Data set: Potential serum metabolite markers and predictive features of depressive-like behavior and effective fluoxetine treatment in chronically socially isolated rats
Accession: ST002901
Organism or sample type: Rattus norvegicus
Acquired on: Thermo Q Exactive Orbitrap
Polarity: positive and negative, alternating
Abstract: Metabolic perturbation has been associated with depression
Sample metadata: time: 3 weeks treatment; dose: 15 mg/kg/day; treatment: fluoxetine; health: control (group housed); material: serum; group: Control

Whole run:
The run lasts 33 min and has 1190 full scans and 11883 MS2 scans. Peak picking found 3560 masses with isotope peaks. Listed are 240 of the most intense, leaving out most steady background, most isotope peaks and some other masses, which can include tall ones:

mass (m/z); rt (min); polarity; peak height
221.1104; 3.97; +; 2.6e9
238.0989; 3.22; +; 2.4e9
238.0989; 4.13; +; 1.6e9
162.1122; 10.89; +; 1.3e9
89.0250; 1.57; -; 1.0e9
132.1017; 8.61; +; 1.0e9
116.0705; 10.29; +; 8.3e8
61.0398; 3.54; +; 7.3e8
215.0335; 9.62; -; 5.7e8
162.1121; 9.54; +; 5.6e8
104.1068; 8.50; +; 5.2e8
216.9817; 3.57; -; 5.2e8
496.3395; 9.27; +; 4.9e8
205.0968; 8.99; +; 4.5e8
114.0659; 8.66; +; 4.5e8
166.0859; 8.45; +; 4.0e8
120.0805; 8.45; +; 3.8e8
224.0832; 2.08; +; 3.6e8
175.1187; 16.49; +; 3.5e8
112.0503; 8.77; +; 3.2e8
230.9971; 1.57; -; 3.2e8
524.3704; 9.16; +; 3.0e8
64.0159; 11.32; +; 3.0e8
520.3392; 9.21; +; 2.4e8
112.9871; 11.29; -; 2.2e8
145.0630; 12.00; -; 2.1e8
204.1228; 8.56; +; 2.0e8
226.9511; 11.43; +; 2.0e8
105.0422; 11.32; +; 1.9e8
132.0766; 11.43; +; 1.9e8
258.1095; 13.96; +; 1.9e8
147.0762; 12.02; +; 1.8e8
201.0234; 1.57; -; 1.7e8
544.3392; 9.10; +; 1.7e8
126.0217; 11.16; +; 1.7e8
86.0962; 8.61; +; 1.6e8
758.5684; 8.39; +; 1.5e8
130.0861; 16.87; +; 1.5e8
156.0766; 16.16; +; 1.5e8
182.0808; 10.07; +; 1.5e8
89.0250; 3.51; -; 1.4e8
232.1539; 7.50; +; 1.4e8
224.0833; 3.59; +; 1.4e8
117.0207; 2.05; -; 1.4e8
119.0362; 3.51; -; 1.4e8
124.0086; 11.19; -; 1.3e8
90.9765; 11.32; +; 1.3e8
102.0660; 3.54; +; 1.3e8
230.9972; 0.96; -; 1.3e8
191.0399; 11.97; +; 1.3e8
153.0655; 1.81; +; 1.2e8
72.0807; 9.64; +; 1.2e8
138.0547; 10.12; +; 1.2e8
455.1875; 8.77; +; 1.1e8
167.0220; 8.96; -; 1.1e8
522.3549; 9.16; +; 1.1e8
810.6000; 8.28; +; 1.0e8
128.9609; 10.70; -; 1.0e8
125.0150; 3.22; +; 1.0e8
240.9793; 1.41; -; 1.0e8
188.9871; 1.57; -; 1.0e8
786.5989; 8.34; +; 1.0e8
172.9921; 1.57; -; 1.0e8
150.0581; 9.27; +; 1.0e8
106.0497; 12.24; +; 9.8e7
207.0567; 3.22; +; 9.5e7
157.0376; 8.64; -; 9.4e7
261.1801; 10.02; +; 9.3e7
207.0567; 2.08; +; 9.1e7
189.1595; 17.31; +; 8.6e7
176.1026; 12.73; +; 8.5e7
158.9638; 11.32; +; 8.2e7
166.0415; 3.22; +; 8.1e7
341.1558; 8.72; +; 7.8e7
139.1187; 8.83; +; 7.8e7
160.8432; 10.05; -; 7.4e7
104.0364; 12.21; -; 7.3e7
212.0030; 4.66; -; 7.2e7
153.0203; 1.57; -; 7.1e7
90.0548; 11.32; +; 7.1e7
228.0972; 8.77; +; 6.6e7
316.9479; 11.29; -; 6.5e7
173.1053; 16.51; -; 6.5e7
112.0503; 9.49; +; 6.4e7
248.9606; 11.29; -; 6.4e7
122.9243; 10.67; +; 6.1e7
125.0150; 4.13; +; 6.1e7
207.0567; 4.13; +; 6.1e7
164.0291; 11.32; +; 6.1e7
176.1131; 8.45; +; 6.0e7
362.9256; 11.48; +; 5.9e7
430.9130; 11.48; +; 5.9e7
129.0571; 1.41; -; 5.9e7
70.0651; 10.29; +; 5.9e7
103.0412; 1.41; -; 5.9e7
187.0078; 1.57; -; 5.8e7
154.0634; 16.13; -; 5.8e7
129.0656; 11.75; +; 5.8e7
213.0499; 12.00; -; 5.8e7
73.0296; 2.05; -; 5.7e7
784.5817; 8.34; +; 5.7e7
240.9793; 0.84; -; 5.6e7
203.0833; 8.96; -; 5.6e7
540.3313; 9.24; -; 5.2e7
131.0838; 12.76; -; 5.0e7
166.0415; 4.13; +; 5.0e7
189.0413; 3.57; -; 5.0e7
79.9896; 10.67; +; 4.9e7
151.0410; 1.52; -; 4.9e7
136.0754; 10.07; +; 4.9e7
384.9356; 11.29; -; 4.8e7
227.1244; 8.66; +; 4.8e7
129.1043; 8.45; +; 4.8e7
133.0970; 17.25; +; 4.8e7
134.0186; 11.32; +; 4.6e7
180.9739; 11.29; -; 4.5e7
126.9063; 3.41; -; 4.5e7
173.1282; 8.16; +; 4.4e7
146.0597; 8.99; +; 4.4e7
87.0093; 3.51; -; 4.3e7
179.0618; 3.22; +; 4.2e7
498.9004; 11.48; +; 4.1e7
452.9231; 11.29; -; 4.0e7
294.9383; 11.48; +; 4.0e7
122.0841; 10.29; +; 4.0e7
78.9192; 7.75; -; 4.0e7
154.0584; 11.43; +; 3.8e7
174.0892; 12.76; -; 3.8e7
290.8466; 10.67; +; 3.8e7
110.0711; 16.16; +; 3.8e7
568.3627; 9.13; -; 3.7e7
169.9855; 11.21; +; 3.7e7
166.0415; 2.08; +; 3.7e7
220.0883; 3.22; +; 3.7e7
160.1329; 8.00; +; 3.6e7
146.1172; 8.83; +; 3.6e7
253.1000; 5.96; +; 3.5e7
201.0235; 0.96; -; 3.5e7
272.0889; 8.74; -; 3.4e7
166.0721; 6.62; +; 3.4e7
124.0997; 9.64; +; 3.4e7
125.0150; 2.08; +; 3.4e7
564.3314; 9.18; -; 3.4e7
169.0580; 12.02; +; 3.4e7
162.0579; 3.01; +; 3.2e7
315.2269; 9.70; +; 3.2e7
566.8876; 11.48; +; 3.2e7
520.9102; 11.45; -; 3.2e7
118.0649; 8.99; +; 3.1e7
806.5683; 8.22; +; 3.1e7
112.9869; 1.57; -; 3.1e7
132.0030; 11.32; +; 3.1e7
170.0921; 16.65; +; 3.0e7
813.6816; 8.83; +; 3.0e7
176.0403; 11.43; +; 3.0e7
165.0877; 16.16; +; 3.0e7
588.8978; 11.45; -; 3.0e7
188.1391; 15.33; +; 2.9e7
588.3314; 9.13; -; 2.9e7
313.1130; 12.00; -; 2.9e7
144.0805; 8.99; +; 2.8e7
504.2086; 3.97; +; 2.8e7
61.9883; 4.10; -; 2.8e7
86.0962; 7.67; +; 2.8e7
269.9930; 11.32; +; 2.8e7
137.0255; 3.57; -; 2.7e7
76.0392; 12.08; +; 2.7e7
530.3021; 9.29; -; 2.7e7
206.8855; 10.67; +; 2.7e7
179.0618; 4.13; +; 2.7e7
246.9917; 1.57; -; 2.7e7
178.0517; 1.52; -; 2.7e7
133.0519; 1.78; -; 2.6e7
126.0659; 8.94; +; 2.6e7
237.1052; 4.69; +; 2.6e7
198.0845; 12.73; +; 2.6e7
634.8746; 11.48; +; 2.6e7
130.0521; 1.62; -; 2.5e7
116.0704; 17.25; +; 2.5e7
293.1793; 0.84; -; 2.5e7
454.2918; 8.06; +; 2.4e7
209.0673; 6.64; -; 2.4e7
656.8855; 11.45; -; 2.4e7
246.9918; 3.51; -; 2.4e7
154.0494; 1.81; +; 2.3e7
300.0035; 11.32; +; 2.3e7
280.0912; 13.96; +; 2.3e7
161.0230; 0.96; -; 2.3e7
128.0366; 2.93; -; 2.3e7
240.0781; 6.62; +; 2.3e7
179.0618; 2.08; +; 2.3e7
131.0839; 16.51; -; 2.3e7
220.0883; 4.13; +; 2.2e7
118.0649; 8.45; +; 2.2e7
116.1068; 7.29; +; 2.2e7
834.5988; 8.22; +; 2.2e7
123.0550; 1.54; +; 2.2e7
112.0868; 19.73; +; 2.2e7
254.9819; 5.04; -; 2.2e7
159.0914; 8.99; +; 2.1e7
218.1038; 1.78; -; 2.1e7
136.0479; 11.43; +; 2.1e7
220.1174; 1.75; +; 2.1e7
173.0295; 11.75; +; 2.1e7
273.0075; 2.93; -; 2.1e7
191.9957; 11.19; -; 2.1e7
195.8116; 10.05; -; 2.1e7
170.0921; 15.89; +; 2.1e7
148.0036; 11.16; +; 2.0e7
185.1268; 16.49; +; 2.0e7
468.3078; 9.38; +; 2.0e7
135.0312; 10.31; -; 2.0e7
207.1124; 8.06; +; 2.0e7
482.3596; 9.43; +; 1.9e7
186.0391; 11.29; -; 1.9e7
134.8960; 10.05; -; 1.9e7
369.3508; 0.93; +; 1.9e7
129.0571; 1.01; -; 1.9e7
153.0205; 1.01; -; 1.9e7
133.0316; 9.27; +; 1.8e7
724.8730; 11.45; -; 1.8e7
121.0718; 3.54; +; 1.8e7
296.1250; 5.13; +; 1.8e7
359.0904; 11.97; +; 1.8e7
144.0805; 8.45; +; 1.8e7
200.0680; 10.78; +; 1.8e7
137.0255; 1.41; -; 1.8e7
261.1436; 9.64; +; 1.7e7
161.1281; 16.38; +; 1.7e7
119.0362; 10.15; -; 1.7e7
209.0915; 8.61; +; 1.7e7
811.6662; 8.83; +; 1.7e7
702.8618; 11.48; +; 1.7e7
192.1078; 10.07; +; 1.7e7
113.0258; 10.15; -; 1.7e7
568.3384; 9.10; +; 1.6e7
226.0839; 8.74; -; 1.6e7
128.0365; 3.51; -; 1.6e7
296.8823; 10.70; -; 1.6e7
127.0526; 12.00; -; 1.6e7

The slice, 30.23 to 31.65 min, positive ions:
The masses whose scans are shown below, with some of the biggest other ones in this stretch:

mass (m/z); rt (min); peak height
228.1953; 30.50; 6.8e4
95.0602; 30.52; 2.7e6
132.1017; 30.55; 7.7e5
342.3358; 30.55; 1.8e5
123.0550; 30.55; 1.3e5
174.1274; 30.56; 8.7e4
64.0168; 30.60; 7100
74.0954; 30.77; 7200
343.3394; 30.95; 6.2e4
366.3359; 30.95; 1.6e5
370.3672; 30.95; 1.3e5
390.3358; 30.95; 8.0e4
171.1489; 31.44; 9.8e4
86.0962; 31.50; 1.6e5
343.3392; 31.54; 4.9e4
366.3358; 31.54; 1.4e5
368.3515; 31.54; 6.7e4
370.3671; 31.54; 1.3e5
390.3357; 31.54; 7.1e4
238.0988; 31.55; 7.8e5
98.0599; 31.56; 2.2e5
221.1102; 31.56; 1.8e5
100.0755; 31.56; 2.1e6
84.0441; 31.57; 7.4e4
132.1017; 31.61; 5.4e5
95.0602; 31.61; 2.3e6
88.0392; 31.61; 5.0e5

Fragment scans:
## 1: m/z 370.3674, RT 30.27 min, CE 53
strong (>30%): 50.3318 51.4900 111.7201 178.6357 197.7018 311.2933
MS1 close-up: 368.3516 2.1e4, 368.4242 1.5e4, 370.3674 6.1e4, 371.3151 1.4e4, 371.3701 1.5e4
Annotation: Ion formula C23H48NO2+; adduct and structure open. This scan alone may not settle the call. Some main peaks are unassigned, so the spectrum may be mixed.

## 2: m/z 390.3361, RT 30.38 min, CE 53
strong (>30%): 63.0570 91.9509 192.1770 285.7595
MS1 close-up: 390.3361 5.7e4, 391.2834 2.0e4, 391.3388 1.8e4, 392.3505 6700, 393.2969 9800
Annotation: Ion formula probably C25H44NO2+. This scan alone may not settle the call. Some main peaks are unassigned, so the spectrum may be mixed.

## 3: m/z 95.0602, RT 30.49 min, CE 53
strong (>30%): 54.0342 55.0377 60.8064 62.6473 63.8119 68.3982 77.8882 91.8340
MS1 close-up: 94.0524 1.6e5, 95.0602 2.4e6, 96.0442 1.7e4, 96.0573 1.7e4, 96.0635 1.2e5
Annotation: Ion formula probably C5H7N2+. Some main peaks are unassigned, so the spectrum may be mixed.

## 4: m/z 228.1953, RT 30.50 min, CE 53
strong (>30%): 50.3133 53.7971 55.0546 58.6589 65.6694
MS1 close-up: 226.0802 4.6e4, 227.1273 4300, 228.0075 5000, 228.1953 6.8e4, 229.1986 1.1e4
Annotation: Ion formula C13H26NO2+; adduct and structure open. This scan alone may not settle the call. Some main peaks are unassigned, so the spectrum may be mixed.

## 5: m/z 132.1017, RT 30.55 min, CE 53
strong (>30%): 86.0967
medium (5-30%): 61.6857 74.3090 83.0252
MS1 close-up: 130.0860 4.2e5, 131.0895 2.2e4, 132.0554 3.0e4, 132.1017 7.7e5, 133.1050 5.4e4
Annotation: Losses from the precursor: CH2O2 to 86.0967. Likely formula C6H13NO2 ([M+H]+, ion C6H14NO2+). Likely class: Carboxylic acids and derivatives. This scan alone may not settle the call.
Possible structures for C6H13NO2 [M+H]+ (probability): Isoleucine, CCC(C)C(N)C(=O)O, p=0.25; Leucine, CC(C)CC(N)C(=O)O, p=0.05; not listed, p=0.70

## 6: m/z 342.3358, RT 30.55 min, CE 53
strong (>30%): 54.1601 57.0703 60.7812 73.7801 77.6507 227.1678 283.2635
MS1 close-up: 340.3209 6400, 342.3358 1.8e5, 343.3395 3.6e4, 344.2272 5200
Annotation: Losses from the precursor: C3H9N to 283.2635. Peaks explained: 283.2635 C18H35O2+, 57.0703 C4H9+. Ion formula C21H44NO2+; adduct and structure open. Some main peaks are unassigned, so the spectrum may be mixed.

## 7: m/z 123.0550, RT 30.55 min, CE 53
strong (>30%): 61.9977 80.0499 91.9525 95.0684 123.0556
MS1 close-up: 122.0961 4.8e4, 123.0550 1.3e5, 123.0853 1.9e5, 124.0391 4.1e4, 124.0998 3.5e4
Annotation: Losses from the precursor: HNCO to 80.0499. Tentatively Isonicotinamide, NC(=O)c1ccncc1 or a related isomer (C6H6N2O, [M+H]+). The spectrum may be mixed.

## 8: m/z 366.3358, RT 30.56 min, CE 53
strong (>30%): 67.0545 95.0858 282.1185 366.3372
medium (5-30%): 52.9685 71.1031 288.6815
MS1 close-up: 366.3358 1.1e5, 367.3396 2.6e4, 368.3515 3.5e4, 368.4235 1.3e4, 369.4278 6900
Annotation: Fragments: 95.0858 C7H11+, 67.0545 C5H7+. Ion formula probably C23H44NO2+.

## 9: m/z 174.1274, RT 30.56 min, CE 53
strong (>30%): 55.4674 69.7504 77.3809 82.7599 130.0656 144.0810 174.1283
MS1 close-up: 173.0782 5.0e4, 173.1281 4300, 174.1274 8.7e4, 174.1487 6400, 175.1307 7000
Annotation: Fragment formulas: 144.0810 C10H10N+, 130.0656 C9H8N+. Likely formula C12H15N ([M+H]+, ion C12H16N+).

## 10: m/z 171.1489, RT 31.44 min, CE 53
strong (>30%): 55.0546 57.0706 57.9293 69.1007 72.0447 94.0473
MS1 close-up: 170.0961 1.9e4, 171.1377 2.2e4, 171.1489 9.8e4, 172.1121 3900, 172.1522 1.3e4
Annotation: Assigned ions: 72.0447 C3H6NO+, 55.0546 C4H7+. Ion formula C9H19N2O+; adduct and structure open.
Possible structures for C9H18N2O [M+H]+ (probability): 3-Cyclohexyl-1,1-dimethylurea, CN(C)C(=O)NC1CCCCC1, p=0.17; not listed, p=0.83

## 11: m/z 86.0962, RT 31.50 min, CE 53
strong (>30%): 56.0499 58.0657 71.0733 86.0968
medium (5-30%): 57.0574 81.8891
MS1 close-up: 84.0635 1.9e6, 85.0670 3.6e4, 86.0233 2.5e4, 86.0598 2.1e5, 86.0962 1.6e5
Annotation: Fragments: 58.0657 C3H8N+, 56.0499 C3H6N+. Ion formula C5H12N+; adduct and structure open. Likely class: Organonitrogen compounds.

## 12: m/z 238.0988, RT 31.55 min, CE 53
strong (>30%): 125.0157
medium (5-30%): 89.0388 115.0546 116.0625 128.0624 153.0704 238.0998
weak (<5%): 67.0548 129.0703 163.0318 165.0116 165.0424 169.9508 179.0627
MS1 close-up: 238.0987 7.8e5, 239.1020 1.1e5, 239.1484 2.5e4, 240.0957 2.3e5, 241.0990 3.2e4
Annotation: Peaks explained: 179.0627 C11H12Cl+, 129.0703 C10H9+, 125.0157 C7H6Cl+, 115.0546 C9H7+, 89.0388 C7H5+, 67.0548 C5H7+. Ion formula C13H17ClNO+; adduct and structure open. Likely class: Benzene and substituted derivatives.

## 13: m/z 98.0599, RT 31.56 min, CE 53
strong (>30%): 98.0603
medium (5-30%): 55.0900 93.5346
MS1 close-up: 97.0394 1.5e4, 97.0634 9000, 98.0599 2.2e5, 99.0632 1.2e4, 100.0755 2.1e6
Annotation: Ion formula C5H8NO+; adduct and structure open. This scan alone may not settle the call.

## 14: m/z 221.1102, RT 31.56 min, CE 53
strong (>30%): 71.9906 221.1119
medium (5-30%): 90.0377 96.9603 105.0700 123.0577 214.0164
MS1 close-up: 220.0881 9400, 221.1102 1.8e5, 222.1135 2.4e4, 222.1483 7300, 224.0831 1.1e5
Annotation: Peaks explained: 105.0700 C8H9+, 90.0377 C3H8NS+, 71.9906 C2H2NS+. Tentatively Xylazine, Cc1cccc(C)c1NC1=NCCCS1 (C12H16N2S, [M+H]+). Likely class: Benzene and substituted derivatives.
Possible structures for C12H16N2S [M+H]+ (probability): Xylazine, Cc1cccc(C)c1NC1=NCCCS1, p=0.64; not listed, p=0.36

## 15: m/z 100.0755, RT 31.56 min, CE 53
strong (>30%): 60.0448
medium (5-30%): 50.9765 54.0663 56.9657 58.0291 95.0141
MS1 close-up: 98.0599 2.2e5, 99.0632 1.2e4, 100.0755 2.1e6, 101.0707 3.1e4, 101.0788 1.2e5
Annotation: Fragment formulas: 60.0448 C2H6NO+, 58.0291 C2H4NO+. Ion formula C5H10NO+; adduct and structure open.
Possible structures for C5H9NO [M+H]+ (probability): alpha-Valerolactam, CCCC1NC1=O, p=0.11; not listed, p=0.89

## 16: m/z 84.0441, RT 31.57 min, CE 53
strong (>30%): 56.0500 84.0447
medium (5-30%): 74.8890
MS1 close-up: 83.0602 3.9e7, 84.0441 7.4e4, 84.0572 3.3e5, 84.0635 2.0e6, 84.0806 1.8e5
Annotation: Losses from the precursor: CO to 56.0500. Likely formula C4H5NO ([M+H]+, ion C4H6NO+). The spectrum may be mixed.

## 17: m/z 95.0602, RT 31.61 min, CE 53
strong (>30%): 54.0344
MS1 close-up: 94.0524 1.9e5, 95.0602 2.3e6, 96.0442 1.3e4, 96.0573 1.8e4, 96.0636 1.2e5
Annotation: Ion formula C5H7N2+; adduct and structure open.

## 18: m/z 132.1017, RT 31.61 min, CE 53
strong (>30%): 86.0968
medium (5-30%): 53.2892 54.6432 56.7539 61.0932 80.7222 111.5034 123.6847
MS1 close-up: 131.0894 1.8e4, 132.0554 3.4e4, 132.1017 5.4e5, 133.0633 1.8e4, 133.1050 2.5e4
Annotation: Losses from the precursor: CH2O2 to 86.0968. Ion formula C6H14NO2+; adduct and structure open. This scan alone may not settle the call. Some main peaks are unassigned, so the spectrum may be mixed.

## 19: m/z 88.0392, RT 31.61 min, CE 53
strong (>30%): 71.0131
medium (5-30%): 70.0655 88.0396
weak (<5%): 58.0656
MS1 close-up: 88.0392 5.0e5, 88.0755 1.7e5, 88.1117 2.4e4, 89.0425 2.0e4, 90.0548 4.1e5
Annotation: Ion formula C3H6NO2+; adduct and structure open.

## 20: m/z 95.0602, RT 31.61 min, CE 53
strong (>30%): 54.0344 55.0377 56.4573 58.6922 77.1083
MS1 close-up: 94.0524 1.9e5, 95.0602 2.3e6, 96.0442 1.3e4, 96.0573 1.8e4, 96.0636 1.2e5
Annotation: Ion formula C5H7N2+; adduct and structure open. Some main peaks are unassigned, so the spectrum may be mixed.

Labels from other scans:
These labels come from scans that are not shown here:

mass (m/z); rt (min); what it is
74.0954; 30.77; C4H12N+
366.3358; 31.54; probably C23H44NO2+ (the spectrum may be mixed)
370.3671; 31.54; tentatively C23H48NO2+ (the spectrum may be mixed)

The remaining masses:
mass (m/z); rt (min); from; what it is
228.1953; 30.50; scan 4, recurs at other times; probably C13H26NO2+ (the spectrum may be mixed) (perhaps background, or a peak's tail)
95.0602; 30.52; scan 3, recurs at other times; tentatively C5H7N2+ (the spectrum may be mixed) (perhaps background, or a peak's tail)
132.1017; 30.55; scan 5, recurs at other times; probably C6H13NO2 [M+H]+ (perhaps background, or a peak's tail)
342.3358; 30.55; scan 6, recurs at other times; probably C21H44NO2+ (the spectrum may be mixed) (perhaps background, or a peak's tail)
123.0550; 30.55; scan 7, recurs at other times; tentatively Isonicotinamide or an isomer, C6H6N2O [M+H]+ (the spectrum may be mixed) (perhaps background, or a peak's tail)
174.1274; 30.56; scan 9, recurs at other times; probably C12H15N [M+H]+ (perhaps background, or a peak's tail)
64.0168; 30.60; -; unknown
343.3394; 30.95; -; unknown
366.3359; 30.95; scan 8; tentatively C23H44NO2+
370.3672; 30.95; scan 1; probably C23H48NO2+ (the spectrum may be mixed)
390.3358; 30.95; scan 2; tentatively C25H44NO2+ (the spectrum may be mixed)
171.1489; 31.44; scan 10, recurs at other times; C9H19N2O+ (perhaps background, or a peak's tail)
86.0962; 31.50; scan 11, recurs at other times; C5H12N+ (perhaps background, or a peak's tail)
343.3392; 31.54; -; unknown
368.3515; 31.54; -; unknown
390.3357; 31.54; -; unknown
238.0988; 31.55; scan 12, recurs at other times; C13H17ClNO+ (perhaps background, or a peak's tail)
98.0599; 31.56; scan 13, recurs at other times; probably C5H8NO+ (perhaps background, or a peak's tail)
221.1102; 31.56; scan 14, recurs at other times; tentatively Xylazine, C12H16N2S [M+H]+ (perhaps background, or a peak's tail)
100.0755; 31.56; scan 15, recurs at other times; C5H10NO+ (perhaps background, or a peak's tail)
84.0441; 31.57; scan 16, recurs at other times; probably C4H5NO [M+H]+ (the spectrum may be mixed) (perhaps background, or a peak's tail)
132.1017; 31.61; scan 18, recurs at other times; probably C6H14NO2+ (the spectrum may be mixed) (perhaps background, or a peak's tail)
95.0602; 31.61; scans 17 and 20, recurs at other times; C5H7N2+ (perhaps background, or a peak's tail)
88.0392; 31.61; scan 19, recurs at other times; C3H6NO2+ (perhaps background, or a peak's tail)